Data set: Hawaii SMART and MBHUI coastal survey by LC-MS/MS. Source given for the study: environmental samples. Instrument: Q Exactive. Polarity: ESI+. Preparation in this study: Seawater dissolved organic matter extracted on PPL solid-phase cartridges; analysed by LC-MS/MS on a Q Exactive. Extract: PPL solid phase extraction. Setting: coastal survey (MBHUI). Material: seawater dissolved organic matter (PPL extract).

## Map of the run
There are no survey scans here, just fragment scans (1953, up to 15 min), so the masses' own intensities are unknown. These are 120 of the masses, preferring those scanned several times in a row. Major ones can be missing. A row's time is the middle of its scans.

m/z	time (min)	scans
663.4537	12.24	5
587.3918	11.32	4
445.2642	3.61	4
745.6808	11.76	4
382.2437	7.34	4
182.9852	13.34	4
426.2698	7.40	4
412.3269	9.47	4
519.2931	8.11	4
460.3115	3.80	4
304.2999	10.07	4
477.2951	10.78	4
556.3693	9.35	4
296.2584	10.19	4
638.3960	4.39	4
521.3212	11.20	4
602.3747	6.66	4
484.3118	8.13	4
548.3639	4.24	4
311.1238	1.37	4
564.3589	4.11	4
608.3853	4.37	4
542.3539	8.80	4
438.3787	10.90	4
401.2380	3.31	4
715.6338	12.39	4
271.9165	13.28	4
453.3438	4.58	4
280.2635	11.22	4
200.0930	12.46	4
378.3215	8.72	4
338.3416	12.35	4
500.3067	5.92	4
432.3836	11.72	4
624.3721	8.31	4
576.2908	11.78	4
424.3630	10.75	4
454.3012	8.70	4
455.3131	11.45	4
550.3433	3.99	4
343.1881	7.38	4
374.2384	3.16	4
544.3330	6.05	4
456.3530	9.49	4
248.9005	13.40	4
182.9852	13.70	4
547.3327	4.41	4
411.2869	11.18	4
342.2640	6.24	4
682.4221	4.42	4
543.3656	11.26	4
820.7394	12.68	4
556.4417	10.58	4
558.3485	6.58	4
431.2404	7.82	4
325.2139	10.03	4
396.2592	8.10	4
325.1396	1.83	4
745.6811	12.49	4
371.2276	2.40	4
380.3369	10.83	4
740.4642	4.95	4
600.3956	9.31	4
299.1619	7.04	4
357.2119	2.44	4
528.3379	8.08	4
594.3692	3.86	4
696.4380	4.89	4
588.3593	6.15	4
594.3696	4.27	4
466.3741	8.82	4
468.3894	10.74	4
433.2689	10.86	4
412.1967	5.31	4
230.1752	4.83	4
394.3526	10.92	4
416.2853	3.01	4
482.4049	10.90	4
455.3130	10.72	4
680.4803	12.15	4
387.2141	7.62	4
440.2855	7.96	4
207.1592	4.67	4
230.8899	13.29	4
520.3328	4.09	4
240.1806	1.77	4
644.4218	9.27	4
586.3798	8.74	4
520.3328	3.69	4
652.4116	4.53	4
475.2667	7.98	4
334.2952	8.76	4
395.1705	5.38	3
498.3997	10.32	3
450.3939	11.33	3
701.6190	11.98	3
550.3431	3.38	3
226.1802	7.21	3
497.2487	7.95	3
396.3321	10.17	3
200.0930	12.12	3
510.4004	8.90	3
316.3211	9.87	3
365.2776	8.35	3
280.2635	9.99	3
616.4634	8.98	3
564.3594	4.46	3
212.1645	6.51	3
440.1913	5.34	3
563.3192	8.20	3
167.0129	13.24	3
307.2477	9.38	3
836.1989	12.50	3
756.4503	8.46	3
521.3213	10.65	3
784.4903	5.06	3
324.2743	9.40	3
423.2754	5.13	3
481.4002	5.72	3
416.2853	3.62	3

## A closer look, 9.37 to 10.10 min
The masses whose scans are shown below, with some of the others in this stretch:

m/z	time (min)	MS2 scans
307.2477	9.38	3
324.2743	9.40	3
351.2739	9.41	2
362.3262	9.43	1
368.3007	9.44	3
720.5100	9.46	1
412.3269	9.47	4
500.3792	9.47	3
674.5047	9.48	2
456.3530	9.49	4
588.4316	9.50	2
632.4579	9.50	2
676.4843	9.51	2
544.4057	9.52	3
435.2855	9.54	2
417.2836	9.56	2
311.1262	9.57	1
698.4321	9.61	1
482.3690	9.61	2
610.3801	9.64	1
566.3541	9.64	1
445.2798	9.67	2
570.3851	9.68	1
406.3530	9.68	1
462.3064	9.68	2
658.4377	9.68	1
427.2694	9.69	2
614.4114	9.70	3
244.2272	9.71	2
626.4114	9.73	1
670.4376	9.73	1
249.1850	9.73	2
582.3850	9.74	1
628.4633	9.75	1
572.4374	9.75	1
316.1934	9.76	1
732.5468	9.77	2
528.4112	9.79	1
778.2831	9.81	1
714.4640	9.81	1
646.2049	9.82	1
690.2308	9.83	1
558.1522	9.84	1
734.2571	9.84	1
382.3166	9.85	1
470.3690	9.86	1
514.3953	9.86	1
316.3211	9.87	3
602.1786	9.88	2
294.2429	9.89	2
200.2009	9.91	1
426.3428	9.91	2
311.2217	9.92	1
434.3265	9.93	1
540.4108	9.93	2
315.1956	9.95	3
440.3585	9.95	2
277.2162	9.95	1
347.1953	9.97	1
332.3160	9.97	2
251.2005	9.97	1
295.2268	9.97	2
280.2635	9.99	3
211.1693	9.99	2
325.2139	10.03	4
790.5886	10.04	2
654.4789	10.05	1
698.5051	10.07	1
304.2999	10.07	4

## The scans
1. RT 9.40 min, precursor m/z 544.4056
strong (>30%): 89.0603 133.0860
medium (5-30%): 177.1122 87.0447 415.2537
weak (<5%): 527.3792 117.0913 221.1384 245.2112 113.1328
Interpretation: Tentatively CCCCCCCCOCCOCCOCCOCCOCCOCCOCCOCCOCCO (C26H54O10, [M+NH4]+). Class: Organooxygen compounds.
Chance of each structure for C26H54O10 [M+NH4]+: CCCCCCCCOCCOCCOCCOCCOCCOCCOCCOCCOCCO: 0.66; CCCCC(CC)COCCOCCOCCOCCOCCOCCOCCOCCOCCO: 0.04; something else: 0.30

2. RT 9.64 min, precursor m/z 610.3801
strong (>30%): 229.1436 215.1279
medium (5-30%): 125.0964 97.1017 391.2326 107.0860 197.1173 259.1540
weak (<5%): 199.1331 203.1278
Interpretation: Tentative composition C29H56NO12+.

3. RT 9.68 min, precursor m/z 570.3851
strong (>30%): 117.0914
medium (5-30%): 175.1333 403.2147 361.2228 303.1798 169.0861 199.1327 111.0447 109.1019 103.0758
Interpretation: Low-mass fragments fit 117.0914 C6H13O2+, 111.0447 C6H7O2+, 109.1019 C8H13+, 103.0758 C5H11O2+.

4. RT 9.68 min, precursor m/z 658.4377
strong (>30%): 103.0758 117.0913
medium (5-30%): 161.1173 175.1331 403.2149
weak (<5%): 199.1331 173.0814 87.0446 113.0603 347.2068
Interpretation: Ion C31H64NO13+, likely [M+NH4]+ of C31H60O13; structure open. Class: Carboxylic acids and derivatives. A better scan would help confirm this.

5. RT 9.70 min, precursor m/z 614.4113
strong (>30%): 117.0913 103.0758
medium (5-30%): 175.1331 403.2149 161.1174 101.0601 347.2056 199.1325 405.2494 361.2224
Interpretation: Low-mass fragments fit 161.1174 C8H17O3+, 117.0913 C6H13O2+, 103.0758 C5H11O2+, 101.0601 C5H9O2+.

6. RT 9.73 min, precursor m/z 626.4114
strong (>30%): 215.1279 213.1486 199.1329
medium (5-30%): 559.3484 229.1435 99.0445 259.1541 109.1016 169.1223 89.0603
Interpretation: Tentative composition C30H60NO12+. This ion alone may not settle the call.

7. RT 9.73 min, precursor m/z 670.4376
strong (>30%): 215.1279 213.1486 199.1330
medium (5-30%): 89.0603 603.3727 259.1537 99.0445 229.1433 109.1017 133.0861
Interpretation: Tentative composition C32H64NO13+. This ion alone may not settle the call.

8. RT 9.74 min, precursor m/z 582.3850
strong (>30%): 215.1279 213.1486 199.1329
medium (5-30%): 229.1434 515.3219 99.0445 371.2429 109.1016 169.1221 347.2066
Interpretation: Tentative composition C28H56NO11+. This ion alone may not settle the call.

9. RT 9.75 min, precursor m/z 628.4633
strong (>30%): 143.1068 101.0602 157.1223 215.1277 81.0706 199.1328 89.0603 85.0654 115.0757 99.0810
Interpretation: Tentative composition C31H66NO11+. The call may need more than this one scan.

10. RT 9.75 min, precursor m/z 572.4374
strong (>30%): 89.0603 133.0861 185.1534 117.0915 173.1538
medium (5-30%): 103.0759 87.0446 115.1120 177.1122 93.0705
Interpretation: Ion C28H62NO10+, likely [M+NH4]+ of C28H58O10; structure open. A better scan would help confirm this.
Chance of each structure for C28H58O10 [M+NH4]+: COCC(C)OCC(C)OCC(C)OCC(C)OCC(C)OCC(C)OCC(C)OCC(C)OCC(C)O: 0.18; COC(C)COC(C)COC(C)COC(C)COC(C)COC(C)COC(C)COC(C)COC(C)CO: 0.06; something else: 0.76

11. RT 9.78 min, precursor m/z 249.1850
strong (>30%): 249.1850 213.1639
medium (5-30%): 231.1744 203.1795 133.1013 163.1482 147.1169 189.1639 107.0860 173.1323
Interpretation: Composition C16H25O2+; not identified further.

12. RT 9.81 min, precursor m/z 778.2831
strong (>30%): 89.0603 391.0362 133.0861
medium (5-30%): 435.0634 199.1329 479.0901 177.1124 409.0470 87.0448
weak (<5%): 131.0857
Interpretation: Low-mass fragments fit 89.0603 C4H9O2+, 87.0448 C4H7O2+. Possible markers: 89.0603 (polyethylene glycol unit).

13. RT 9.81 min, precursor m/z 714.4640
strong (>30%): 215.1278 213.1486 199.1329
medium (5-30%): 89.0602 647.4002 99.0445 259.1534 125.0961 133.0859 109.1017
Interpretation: Low-mass fragments fit 125.0961 C8H13O+, 109.1017 C8H13+, 99.0445 C5H7O2+, 89.0602 C4H9O2+. Ranked ion formulas (unconfirmed): C34H68NO14+ 0.68. The first would be C34H64O14 as [M+NH4]+.

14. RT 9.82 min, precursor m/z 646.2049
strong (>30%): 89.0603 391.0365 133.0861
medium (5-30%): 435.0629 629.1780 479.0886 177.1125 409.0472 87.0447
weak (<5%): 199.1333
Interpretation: Low-mass fragments fit 89.0603 C4H9O2+, 87.0447 C4H7O2+. Possible markers: 89.0603 (polyethylene glycol unit).

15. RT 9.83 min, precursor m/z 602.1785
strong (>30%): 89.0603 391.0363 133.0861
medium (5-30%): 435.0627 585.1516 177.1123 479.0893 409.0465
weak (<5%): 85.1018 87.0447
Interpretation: Low-mass fragments fit 89.0603 C4H9O2+. Possible markers: 89.0603 (polyethylene glycol unit).

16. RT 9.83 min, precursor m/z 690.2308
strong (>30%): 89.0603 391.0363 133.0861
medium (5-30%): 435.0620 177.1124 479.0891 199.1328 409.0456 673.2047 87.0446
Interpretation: Low-mass fragments fit 89.0603 C4H9O2+, 87.0446 C4H7O2+. Possible markers: 89.0603 (polyethylene glycol unit).

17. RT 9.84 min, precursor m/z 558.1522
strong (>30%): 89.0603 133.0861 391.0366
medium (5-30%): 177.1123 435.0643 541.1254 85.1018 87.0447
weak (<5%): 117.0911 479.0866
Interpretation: Low-mass fragments fit 89.0603 C4H9O2+, 87.0447 C4H7O2+, 85.1018 C6H13+. Possible markers: 89.0603 (polyethylene glycol unit).

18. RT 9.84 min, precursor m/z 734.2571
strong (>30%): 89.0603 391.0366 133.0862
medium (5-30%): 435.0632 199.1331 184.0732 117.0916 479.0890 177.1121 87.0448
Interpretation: Low-mass fragments fit 117.0916 C6H13O2+, 89.0603 C4H9O2+, 87.0448 C4H7O2+. Possible markers: 89.0603 (polyethylene glycol unit).

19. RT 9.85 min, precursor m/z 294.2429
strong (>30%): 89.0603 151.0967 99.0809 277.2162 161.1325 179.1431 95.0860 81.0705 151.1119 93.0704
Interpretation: Peaks explained: 277.2162 C18H29O2+, 179.1431 C12H19O+, 161.1325 C12H17+, 99.0809 C6H11O+, 95.0860 C7H11+, 81.0705 C6H9+. Composition C18H32NO2+; not identified further.

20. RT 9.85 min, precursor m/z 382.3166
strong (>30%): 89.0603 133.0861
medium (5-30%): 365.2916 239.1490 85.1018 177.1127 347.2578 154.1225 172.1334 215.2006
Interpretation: Precursor loses NH3 to 365.2916. Assigned ions: 365.2916 C19H41O6+, 239.1490 C10H23O6+, 177.1127 C8H17O4+, 154.1225 C9H16NO+, 89.0603 C4H9O2+, 85.1018 C6H13+. [M+NH4]+ of C19H40O6; a weak lead is 3,6,9,12,15-Pentaoxatetracosan-1-ol, CCCCCCCCCOCCOCCOCCOCCOCCO or something close to it.
Chance of each structure for C19H40O6 [M+NH4]+: 3,6,9,12,15-Pentaoxatetracosan-1-ol, CCCCCCCCCOCCOCCOCCOCCOCCO: 0.32; something else: 0.68

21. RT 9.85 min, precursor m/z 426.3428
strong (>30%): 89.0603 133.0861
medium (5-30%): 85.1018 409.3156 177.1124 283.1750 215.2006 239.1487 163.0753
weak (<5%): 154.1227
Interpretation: Fragments: 215.2006 C13H27O2+, 177.1124 C8H17O4+, 163.0753 C10H11O2+, 89.0603 C4H9O2+, 85.1018 C6H13+. Ion C21H48NO7+, likely [M+NH4]+ of C21H44O7; structure open. Class: Organooxygen compounds.
Chance of each structure for C21H44O7 [M+NH4]+: CCCCCCCCCOCCOCCOCCOCCOCCOCCO: 0.49; something else: 0.51

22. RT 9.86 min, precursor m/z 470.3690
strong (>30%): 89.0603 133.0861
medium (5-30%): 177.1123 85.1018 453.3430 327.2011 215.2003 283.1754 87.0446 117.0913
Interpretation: Precursor loses NH3 to 453.3430. Fragment formulas: 177.1123 C8H17O4+, 89.0603 C4H9O2+, 85.1018 C6H13+. Tentatively CCCCCCCCCOCCOCCOCCOCCOCCOCCOCCO (C23H48O8, [M+NH4]+). Class: Organooxygen compounds.
Chance of each structure for C23H48O8 [M+NH4]+: CCCCCCCCCOCCOCCOCCOCCOCCOCCOCCO: 0.61; something else: 0.39

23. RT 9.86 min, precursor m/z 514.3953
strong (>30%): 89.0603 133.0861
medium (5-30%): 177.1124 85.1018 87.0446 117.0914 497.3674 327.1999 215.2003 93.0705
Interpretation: Fragment formulas: 177.1124 C8H17O4+, 89.0603 C4H9O2+. Tentatively CCCCCCCCCOCCOCCOCCOCCOCCOCCOCCOCCO (C25H52O9, [M+NH4]+). Class: Organooxygen compounds.
Chance of each structure for C25H52O9 [M+NH4]+: CCCCCCCCCOCCOCCOCCOCCOCCOCCOCCOCCO: 0.62; something else: 0.38

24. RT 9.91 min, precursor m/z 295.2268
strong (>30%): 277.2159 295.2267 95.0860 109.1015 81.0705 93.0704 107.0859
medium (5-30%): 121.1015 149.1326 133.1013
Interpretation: Assigned product ions: 109.1015 C8H13+, 95.0860 C7H11+, 81.0705 C6H9+. Composition C18H31O3+; not identified further.

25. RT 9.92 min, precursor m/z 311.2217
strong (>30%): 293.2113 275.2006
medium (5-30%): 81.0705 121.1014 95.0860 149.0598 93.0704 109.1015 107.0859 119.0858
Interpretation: Composition C18H31O4+; not identified further.

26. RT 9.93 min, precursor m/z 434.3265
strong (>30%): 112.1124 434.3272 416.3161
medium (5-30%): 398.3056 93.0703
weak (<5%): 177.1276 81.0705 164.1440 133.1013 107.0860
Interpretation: Composition C26H44NO4+; not identified further. Class: Steroids and steroid derivatives.

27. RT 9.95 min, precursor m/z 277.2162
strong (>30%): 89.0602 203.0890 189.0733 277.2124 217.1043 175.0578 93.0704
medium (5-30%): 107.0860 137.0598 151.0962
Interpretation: Composition C18H29O2+; not identified further.

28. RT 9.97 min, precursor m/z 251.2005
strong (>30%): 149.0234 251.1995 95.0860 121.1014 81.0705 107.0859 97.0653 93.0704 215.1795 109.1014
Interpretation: Precursor loses 2 H2O to 215.1795. Low-mass fragments fit 121.1014 C9H13+, 107.0859 C8H11+, 97.0653 C6H9O+, 95.0860 C7H11+, 81.0705 C6H9+.

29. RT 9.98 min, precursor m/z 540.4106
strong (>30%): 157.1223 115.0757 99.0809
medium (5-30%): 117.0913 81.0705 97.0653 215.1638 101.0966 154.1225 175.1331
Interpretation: Ion C27H58NO9+, likely [M+NH4]+ of C27H54O9; structure open. Class: Organooxygen compounds.
Chance of each structure for C27H54O9 [M+NH4]+: C=CCOCC(C)OCC(C)OCC(C)OCC(C)OCC(C)OCC(C)OCC(C)OCC(C)O (in silico): 0.20; something else: 0.80

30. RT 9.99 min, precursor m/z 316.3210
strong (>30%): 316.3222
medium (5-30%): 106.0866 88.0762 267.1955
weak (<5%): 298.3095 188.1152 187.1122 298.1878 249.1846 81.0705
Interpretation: Composition C19H42NO2+; not identified further.

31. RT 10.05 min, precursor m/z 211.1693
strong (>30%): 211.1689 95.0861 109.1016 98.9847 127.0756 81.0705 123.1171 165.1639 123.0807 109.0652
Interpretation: Assigned product ions: 127.0756 C7H11O2+, 109.1016 C8H13+, 95.0861 C7H11+. Ion C13H23O2+, likely [M+H]+ of C13H22O2; structure open.

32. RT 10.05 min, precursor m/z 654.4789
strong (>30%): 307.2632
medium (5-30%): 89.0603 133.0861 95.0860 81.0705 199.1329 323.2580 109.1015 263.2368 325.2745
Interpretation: Low-mass fragments fit 109.1015 C8H13+, 95.0860 C7H11+, 89.0603 C4H9O2+, 81.0705 C6H9+. Possible markers: 89.0603 (polyethylene glycol unit).

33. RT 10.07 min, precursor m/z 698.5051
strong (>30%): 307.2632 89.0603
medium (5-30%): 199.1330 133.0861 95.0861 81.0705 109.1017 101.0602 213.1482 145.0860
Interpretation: Peaks explained: 307.2632 C20H35O2+, 199.1330 C11H19O3+, 95.0861 C7H11+, 89.0603 C4H9O2+. Ion C35H72NO12+, likely [M+NH4]+ of C35H68O12; structure open. Class: Fatty Acyls.

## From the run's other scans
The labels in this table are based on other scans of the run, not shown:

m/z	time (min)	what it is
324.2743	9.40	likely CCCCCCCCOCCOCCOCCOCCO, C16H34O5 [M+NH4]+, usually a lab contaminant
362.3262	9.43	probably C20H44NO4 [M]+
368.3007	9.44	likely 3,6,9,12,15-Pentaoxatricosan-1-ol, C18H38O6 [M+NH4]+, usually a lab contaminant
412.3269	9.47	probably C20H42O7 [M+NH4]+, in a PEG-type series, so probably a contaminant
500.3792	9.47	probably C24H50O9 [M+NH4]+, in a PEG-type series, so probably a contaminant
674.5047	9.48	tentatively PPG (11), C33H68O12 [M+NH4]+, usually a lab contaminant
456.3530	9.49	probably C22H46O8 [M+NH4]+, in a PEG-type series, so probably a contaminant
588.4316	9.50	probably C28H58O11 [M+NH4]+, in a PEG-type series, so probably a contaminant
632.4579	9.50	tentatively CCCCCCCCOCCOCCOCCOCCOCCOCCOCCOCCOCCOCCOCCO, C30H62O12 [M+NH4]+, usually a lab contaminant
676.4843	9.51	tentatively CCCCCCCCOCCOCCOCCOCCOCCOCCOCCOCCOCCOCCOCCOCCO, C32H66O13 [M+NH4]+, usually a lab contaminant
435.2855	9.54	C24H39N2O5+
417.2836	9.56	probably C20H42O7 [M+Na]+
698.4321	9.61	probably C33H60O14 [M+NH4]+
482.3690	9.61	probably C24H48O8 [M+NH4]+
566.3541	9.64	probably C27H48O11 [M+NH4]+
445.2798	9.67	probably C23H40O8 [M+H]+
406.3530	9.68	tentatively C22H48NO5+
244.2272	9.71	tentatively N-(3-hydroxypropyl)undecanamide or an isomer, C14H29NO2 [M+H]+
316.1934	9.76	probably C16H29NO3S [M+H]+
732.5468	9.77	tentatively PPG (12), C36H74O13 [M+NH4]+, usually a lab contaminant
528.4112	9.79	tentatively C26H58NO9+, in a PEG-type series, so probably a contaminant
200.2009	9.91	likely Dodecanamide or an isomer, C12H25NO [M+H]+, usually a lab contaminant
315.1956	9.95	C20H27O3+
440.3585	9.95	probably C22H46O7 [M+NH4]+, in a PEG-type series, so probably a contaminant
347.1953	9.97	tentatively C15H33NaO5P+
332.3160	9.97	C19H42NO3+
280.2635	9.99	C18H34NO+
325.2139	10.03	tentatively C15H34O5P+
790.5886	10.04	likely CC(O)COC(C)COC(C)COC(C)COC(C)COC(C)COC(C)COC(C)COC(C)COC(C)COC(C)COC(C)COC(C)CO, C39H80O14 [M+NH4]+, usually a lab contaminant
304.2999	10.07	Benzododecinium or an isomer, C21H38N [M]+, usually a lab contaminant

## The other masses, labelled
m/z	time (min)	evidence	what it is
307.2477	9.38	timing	probably [M+H]+ of the molecule that gives 324.2743 (likely CCCCCCCCOCCOCCOCCOCCO), usually a lab contaminant
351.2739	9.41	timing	probably [M+H]+ of the molecule that gives 368.3007 (likely 3,6,9,12,15-Pentaoxatricosan-1-ol), usually a lab contaminant
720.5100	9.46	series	likely a PEG-type polymer or detergent, one of a series 44.026 Da apart in neutral mass
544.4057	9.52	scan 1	tentatively CCCCCCCCOCCOCCOCCOCCOCCOCCOCCOCCOCCO, C26H54O10 [M+NH4]+, usually a lab contaminant
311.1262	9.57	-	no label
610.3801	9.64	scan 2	tentatively C29H56NO12+
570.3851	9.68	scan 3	no label
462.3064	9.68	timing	probably [M+NH4]+ of the molecule that gives 445.2798 (C23H40O8)
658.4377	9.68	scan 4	probably C31H60O13 [M+NH4]+
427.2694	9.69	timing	probably [M+H-H2O]+ of the molecule that gives 445.2798 (C23H40O8)
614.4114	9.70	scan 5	no label
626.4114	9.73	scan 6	tentatively C30H60NO12+
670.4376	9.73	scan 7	tentatively C32H64NO13+
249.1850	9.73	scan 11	C16H25O2+
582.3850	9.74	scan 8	tentatively C28H56NO11+
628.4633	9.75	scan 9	tentatively C31H66NO11+
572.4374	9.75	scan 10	probably C28H58O10 [M+NH4]+, in a PEG-type series, so probably a contaminant
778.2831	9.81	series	likely a PEG-type polymer or detergent, one of a series 44.026 Da apart in neutral mass
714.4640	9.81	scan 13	no label
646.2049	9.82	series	likely a PEG-type polymer or detergent, one of a series 44.026 Da apart in neutral mass
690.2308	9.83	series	likely a PEG-type polymer or detergent, one of a series 44.026 Da apart in neutral mass
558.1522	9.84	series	likely a PEG-type polymer or detergent, one of a series 44.026 Da apart in neutral mass
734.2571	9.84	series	likely a PEG-type polymer or detergent, one of a series 44.026 Da apart in neutral mass
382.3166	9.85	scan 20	tentatively 3,6,9,12,15-Pentaoxatetracosan-1-ol or an isomer, C19H40O6 [M+NH4]+, usually a lab contaminant
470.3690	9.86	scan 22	tentatively CCCCCCCCCOCCOCCOCCOCCOCCOCCOCCO, C23H48O8 [M+NH4]+, usually a lab contaminant
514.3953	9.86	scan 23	tentatively CCCCCCCCCOCCOCCOCCOCCOCCOCCOCCOCCO, C25H52O9 [M+NH4]+, usually a lab contaminant
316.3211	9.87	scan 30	C19H42NO2+
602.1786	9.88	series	likely a PEG-type polymer or detergent, one of a series 44.026 Da apart in neutral mass
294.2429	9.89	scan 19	C18H32NO2+
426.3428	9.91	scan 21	probably C21H44O7 [M+NH4]+
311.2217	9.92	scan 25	C18H31O4+
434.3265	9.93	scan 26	C26H44NO4+
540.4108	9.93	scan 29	probably C27H54O9 [M+NH4]+
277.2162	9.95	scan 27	C18H29O2+
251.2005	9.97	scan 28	no label
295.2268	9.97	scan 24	C18H31O3+
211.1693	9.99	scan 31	probably C13H22O2 [M+H]+
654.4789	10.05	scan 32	no label
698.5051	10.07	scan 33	probably C35H68O12 [M+NH4]+

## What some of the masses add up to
- At 9.40 min, 2 masses probably come from one molecule, likely CCCCCCCCOCCOCCOCCOCCO (C16H34O5), usually a lab contaminant: 324.2743 [M+NH4]+ and 307.2477 [M+H]+.
- At 9.44 min, 2 masses probably come from one molecule, likely 3,6,9,12,15-Pentaoxatricosan-1-ol (C18H38O6), usually a lab contaminant: 368.3007 [M+NH4]+ and 351.2739 [M+H]+.
- At 9.67 min, 3 masses probably come from one molecule, C23H40O8: 445.2798 [M+H]+, 462.3064 [M+NH4]+ and 427.2694 [M+H-H2O]+.